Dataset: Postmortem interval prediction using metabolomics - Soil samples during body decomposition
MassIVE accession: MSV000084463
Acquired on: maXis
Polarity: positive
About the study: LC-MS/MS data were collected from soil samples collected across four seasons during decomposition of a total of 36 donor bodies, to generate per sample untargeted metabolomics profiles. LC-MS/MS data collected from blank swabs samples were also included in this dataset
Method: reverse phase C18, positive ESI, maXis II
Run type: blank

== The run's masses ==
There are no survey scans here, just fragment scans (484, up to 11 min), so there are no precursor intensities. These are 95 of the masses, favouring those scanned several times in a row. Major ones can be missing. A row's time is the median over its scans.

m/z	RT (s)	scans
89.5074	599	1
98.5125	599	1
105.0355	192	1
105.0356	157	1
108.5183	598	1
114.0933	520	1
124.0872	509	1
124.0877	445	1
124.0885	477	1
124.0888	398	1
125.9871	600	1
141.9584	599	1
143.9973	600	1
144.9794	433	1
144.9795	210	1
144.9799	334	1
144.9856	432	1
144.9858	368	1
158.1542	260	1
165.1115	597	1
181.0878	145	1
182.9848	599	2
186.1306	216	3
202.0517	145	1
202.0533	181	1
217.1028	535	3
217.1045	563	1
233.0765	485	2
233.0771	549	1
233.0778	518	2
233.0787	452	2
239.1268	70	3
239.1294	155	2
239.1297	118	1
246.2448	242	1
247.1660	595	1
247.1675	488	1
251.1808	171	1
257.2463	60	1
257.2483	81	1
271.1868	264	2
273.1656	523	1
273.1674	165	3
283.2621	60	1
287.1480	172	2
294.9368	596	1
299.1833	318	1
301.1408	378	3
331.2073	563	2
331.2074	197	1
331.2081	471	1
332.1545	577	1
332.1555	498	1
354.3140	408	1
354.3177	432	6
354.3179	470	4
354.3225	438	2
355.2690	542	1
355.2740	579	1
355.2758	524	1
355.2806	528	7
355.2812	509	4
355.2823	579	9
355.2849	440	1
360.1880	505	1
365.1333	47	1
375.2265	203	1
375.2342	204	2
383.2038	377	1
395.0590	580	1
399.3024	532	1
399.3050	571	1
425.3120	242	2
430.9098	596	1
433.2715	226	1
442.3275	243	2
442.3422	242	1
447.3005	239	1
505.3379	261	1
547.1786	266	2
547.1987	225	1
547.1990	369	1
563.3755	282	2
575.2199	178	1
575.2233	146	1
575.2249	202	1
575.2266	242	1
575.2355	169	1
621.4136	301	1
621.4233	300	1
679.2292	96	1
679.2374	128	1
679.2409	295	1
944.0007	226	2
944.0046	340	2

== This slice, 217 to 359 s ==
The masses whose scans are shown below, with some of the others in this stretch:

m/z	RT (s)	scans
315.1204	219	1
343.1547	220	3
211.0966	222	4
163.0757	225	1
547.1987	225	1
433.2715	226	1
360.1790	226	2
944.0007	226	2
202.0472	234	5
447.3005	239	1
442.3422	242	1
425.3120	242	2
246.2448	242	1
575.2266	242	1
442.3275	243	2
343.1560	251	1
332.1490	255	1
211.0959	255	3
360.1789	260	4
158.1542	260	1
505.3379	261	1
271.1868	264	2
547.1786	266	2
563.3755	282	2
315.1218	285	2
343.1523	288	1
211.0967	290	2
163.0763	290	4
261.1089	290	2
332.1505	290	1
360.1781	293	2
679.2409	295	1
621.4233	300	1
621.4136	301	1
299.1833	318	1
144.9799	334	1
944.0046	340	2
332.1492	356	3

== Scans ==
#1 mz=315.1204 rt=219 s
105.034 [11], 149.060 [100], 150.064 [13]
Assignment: Likely Diethylene glycol dibenzoate, O=C(OCCOCCOC(=O)c1ccccc1)c1ccccc1 (C18H18O5, [M+H]+). This scan alone may not settle the call. Estimated probability 0.83.
Possible structures for C18H18O5 [M+H]+ (probability): 83% Diethylene glycol dibenzoate, O=C(OCCOCCOC(=O)c1ccccc1)c1ccccc1; 17% none of these
Fragment ions: 105.034 = C7H5O+ benzoyl; 149.060 = C9H9O2+

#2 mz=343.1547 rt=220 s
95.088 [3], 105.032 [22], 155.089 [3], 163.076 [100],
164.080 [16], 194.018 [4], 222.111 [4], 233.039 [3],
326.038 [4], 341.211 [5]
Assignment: [M+H]+ of C20H22O5; best candidate, uncertain: Di(propylene glycol) dibenzoate, CC(COCC(C)OC(=O)c1ccccc1)OC(=O)c1ccccc1. This scan alone may not settle the call. Estimated probability 0.57.
Possible structures for C20H22O5 [M+H]+ (probability): 57% Di(propylene glycol) dibenzoate, CC(COCC(C)OC(=O)c1ccccc1)OC(=O)c1ccccc1; 5% 2-(2-benzoyloxypropoxy)propyl benzoate, CC(COC(=O)c1ccccc1)OCC(C)OC(=O)c1ccccc1; 38% none of these
Fragment ions: 105.032 = C7H5O+; 163.076 = C10H11O2+

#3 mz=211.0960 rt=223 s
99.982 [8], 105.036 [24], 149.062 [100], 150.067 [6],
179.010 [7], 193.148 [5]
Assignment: The ion is C11H15O4+. This scan alone may not settle the call. Some main peaks are unassigned, so the spectrum may be mixed.

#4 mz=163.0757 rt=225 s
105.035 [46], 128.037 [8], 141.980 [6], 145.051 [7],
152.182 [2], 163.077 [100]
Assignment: C10H11O2+; most likely C10H10O2 as [M+H]+. No structure assigned. This scan alone may not settle the call. Estimated probability 0.79.
Possible structures for C10H10O2 [M+H]+ (probability): 28% Allyl benzoate, C=CCOC(=O)c1ccccc1; 7% Benzoylacetone, CC(=O)CC(=O)c1ccccc1; 4% 1-(7-methoxycyclohepta-1,3,4,6-tetraen-1-yl)ethanone, COC1=CC=C=CC=C1C(C)=O; 61% none of these
Fragment ions: 105.035 = C7H5O+ loss of C3H6O; 163.077 = C10H11O2+ precursor

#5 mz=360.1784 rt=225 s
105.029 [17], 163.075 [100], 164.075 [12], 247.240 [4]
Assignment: Ion formula probably C20H26NO5+. This scan alone may not settle the call. Estimated probability 0.79.
Fragment ions: 163.075 = C10H11O2+

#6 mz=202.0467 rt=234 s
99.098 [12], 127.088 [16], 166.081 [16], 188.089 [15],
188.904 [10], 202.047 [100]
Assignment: Ion formula probably C9H9NNaO3+. This ion alone may not settle the call.

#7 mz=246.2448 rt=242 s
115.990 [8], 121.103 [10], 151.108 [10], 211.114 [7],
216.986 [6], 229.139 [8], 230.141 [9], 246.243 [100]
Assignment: Ion formula probably C14H32NO2+. This scan alone may not settle the call.

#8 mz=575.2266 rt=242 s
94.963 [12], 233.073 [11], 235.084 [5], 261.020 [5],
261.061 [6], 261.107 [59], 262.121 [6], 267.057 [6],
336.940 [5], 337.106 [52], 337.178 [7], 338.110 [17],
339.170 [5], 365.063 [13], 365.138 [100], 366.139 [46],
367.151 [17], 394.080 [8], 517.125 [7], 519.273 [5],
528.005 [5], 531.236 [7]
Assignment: C31H36NaO9+; most likely C31H36O9 as [M+Na]+. No structure assigned. This scan alone may not settle the call. Estimated probability 0.71.
Fragment ions: 261.107 = C13H18NaO4+; 339.170 = C23H24NaO+; 531.236 = C30H36NaO7+ loss of CO2

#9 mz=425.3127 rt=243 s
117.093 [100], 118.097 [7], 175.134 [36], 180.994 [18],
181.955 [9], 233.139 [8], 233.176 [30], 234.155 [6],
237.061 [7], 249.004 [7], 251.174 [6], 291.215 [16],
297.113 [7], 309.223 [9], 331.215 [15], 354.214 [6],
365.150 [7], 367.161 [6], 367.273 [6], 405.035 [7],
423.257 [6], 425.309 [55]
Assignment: Ion formula probably C21H45O8+.

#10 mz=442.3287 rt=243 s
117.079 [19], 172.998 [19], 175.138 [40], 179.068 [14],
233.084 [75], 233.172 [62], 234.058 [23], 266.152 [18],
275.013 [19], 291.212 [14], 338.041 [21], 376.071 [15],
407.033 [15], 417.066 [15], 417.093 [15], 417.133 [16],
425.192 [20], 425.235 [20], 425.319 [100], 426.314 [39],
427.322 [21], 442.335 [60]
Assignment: Ion formula probably C28H44NO3+. This ion alone may not settle the call. Some main peaks are unassigned, so the spectrum may be mixed.

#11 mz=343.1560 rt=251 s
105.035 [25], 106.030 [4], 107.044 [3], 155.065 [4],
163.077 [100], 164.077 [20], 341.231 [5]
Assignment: Ion formula probably C20H23O5+. This scan alone may not settle the call. Some main peaks are unassigned, so the spectrum may be mixed.

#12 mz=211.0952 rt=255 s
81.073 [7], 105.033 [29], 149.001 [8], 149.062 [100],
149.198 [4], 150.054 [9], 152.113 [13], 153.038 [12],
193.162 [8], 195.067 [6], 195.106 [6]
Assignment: The ion is C11H15O4+. This scan alone may not settle the call. Some main peaks are unassigned, so the spectrum may be mixed.

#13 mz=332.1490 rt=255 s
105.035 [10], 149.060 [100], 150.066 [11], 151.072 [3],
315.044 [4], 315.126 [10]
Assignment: The ion is C18H22NO5+. This scan alone may not settle the call. Estimated probability 0.96.
Fragment ions: 105.035 = C7H5O+; 149.060 = C9H9O2+; 315.126 = C18H19O5+ loss of NH3

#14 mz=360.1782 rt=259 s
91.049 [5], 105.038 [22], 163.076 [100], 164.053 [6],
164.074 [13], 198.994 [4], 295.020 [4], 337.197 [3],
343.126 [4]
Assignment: [M+NH4]+ of C20H22O5; best candidate, uncertain: Di(propylene glycol) dibenzoate, CC(COCC(C)OC(=O)c1ccccc1)OC(=O)c1ccccc1. This scan alone may not settle the call. Estimated probability 0.56.
Possible structures for C20H22O5 [M+NH4]+ (probability): 56% Di(propylene glycol) dibenzoate, CC(COCC(C)OC(=O)c1ccccc1)OC(=O)c1ccccc1; 10% 2-(2-benzoyloxypropoxy)propyl benzoate, CC(COC(=O)c1ccccc1)OCC(C)OC(=O)c1ccccc1; 5% 2-(1-benzoyloxypropan-2-yloxy)propyl benzoate, CC(COC(=O)c1ccccc1)OC(C)COC(=O)c1ccccc1; 4% 3-(3-benzoyloxypropoxy)propyl benzoate, O=C(OCCCOCCCOC(=O)c1ccccc1)c1ccccc1; 25% none of these
Fragment ions: 163.076 = C10H11O2+; 164.053 = C5H10NO5+

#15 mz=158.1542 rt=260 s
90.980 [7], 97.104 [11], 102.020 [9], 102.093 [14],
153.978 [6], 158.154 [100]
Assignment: C9H20NO+; most likely C9H19NO as [M+H]+. No structure assigned.

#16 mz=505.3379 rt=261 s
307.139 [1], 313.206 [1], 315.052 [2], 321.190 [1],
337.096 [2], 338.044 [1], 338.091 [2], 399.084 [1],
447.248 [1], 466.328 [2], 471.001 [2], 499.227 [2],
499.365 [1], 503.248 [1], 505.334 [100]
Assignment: Ion formula probably C24H50NaO9+. This ion alone may not settle the call.

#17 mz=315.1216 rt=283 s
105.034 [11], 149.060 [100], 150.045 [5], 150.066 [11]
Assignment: Likely Diethylene glycol dibenzoate, O=C(OCCOCCOC(=O)c1ccccc1)c1ccccc1 (C18H18O5, [M+H]+). Estimated probability 0.74.
Possible structures for C18H18O5 [M+H]+ (probability): 74% Diethylene glycol dibenzoate, O=C(OCCOCCOC(=O)c1ccccc1)c1ccccc1; 26% none of these
Fragment ions: 105.034 = C7H5O+ benzoyl; 149.060 = C9H9O2+

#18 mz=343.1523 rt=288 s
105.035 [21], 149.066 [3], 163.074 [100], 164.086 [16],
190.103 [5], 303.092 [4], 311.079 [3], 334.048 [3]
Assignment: [M+H]+ of C20H22O5; best candidate, uncertain: Di(propylene glycol) dibenzoate, CC(COCC(C)OC(=O)c1ccccc1)OC(=O)c1ccccc1. This scan alone may not settle the call. Estimated probability 0.50.
Possible structures for C20H22O5 [M+H]+ (probability): 50% Di(propylene glycol) dibenzoate, CC(COCC(C)OC(=O)c1ccccc1)OC(=O)c1ccccc1; 4% 2-(2-benzoyloxypropoxy)propyl benzoate, CC(COC(=O)c1ccccc1)OCC(C)OC(=O)c1ccccc1; 3% 3-(2-benzoyloxypropoxy)propyl benzoate, CC(COCCCOC(=O)c1ccccc1)OC(=O)c1ccccc1; 43% none of these
Fragment ions: 105.035 = C7H5O+; 163.074 = C10H11O2+

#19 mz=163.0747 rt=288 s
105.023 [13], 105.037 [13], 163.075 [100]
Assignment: The ion is C10H11O2+. This scan alone may not settle the call.

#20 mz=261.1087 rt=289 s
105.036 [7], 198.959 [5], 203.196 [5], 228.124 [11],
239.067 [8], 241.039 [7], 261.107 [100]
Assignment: The ion is C13H18NaO4+. This ion alone may not settle the call.

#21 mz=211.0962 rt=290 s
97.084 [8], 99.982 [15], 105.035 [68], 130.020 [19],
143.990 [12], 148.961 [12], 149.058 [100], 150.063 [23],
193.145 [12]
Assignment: Likely 2-(2-Hydroxyethoxy)ethyl benzoate, O=C(OCCOCCO)c1ccccc1 (C11H14O4, [M+H]+). This scan alone may not settle the call. Estimated probability 0.76.
Possible structures for C11H14O4 [M+H]+ (probability): 76% 2-(2-Hydroxyethoxy)ethyl benzoate, O=C(OCCOCCO)c1ccccc1; 24% none of these
Fragment ions: 105.035 = C7H5O+ benzoyl; 149.058 = C9H9O2+ loss of C2H6O2

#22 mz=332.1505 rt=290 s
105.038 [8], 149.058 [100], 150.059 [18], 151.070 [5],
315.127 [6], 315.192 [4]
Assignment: C18H22NO5+; most likely C18H18O5 as [M+NH4]+. No structure assigned. This scan alone may not settle the call. Estimated probability 0.71.
Possible structures for C18H18O5 [M+NH4]+ (probability): 32% Diethylene glycol dibenzoate, O=C(OCCOCCOC(=O)c1ccccc1)c1ccccc1; 68% none of these
Fragment ions: 149.058 = C9H9O2+

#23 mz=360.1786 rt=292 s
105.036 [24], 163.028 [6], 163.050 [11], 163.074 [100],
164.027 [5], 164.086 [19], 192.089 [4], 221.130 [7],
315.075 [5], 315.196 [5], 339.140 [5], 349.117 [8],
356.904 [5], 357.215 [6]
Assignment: [M+NH4]+ of C20H22O5; probably Di(propylene glycol) dibenzoate, CC(COCC(C)OC(=O)c1ccccc1)OC(=O)c1ccccc1 or a near isomer. Estimated probability 0.70. Class: Benzene and substituted derivatives.
Possible structures for C20H22O5 [M+NH4]+ (probability): 41% Di(propylene glycol) dibenzoate, CC(COCC(C)OC(=O)c1ccccc1)OC(=O)c1ccccc1; 19% 2-(2-benzoyloxypropoxy)propyl benzoate, CC(COC(=O)c1ccccc1)OCC(C)OC(=O)c1ccccc1; 9% 2-(1-benzoyloxypropan-2-yloxy)propyl benzoate, CC(COC(=O)c1ccccc1)OC(C)COC(=O)c1ccccc1; 6% 3-(3-benzoyloxypropoxy)propyl benzoate, O=C(OCCCOCCCOC(=O)c1ccccc1)c1ccccc1; 25% none of these
Fragment ions: 163.074 = C10H11O2+; 221.130 = C17H17+

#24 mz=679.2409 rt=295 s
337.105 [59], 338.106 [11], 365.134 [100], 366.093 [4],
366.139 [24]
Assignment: Candidate ion formulas, none certain: C29H43O18+ 0.38.

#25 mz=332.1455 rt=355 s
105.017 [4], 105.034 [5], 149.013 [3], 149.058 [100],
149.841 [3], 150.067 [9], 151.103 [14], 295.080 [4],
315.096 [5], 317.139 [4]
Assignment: Diethylene glycol dibenzoate, O=C(OCCOCCOC(=O)c1ccccc1)c1ccccc1; C18H18O5, [M+NH4]+. No standard was run. Estimated probability 0.95. Class: Benzene and substituted derivatives.
Possible structures for C18H18O5 [M+NH4]+ (probability): 95% Diethylene glycol dibenzoate, O=C(OCCOCCOC(=O)c1ccccc1)c1ccccc1; 5% none of these
Fragment ions: 105.034 = C7H5O+ benzoyl; 149.058 = C9H9O2+

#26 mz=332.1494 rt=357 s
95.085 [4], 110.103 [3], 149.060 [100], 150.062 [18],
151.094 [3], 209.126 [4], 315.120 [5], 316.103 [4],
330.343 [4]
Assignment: Diethylene glycol dibenzoate, O=C(OCCOCCOC(=O)c1ccccc1)c1ccccc1; C18H18O5, [M+NH4]+. No standard was run. Estimated probability 0.95.
Possible structures for C18H18O5 [M+NH4]+ (probability): 95% Diethylene glycol dibenzoate, O=C(OCCOCCOC(=O)c1ccccc1)c1ccccc1; 5% none of these
Fragment ions: 95.085 = C7H11+; 149.060 = C9H9O2+; 315.120 = C18H19O5+ loss of NH3

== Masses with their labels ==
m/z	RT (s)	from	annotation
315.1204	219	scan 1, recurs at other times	likely Diethylene glycol dibenzoate, C18H18O5 [M+H]+, usually a lab contaminant (perhaps background, or a peak's tail)
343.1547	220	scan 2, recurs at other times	tentatively Di(propylene glycol) dibenzoate, C20H22O5 [M+H]+, usually a lab contaminant (perhaps background, or a peak's tail)
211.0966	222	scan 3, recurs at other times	probably C11H15O4+ (the spectrum may be mixed) (perhaps background, or a peak's tail)
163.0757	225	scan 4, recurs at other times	probably C10H10O2 [M+H]+ (perhaps background, or a peak's tail)
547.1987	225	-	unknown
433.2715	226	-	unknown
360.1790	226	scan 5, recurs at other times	tentatively C20H26NO5+ (perhaps background, or a peak's tail)
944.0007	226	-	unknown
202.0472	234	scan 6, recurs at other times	tentatively C9H9NNaO3+ (perhaps background, or a peak's tail)
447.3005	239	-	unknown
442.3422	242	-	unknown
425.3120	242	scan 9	tentatively C21H45O8+
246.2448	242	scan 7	tentatively C14H32NO2+
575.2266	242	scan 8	probably C31H36O9 [M+Na]+
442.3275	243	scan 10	tentatively C28H44NO3+ (the spectrum may be mixed)
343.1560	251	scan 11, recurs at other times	tentatively C20H23O5+ (the spectrum may be mixed) (perhaps background, or a peak's tail)
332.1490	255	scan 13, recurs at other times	probably C18H22NO5+ (perhaps background, or a peak's tail)
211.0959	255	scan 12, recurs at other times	probably C11H15O4+ (the spectrum may be mixed) (perhaps background, or a peak's tail)
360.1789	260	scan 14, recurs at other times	tentatively Di(propylene glycol) dibenzoate, C20H22O5 [M+NH4]+, usually a lab contaminant (perhaps background, or a peak's tail)
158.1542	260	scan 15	probably C9H19NO [M+H]+
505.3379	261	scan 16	tentatively C24H50NaO9+
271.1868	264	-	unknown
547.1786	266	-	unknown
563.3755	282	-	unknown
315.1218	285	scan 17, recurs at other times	likely Diethylene glycol dibenzoate, C18H18O5 [M+H]+, usually a lab contaminant (perhaps background, or a peak's tail)
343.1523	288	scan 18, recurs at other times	tentatively Di(propylene glycol) dibenzoate, C20H22O5 [M+H]+, usually a lab contaminant (perhaps background, or a peak's tail)
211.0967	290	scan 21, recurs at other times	likely 2-(2-Hydroxyethoxy)ethyl benzoate, C11H14O4 [M+H]+, usually a lab contaminant (perhaps background, or a peak's tail)
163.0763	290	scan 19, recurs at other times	probably C10H11O2+ (perhaps background, or a peak's tail)
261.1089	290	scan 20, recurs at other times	probably C13H18NaO4+ (perhaps background, or a peak's tail)
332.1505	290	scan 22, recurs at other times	probably C18H18O5 [M+NH4]+ (perhaps background, or a peak's tail)
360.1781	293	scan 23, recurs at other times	likely Di(propylene glycol) dibenzoate or an isomer, C20H22O5 [M+NH4]+, usually a lab contaminant (perhaps background, or a peak's tail)
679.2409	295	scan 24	unknown
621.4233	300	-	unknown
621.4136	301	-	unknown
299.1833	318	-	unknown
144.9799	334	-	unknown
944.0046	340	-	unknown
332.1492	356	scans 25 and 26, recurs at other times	Diethylene glycol dibenzoate, C18H18O5 [M+NH4]+, usually a lab contaminant (perhaps background, or a peak's tail)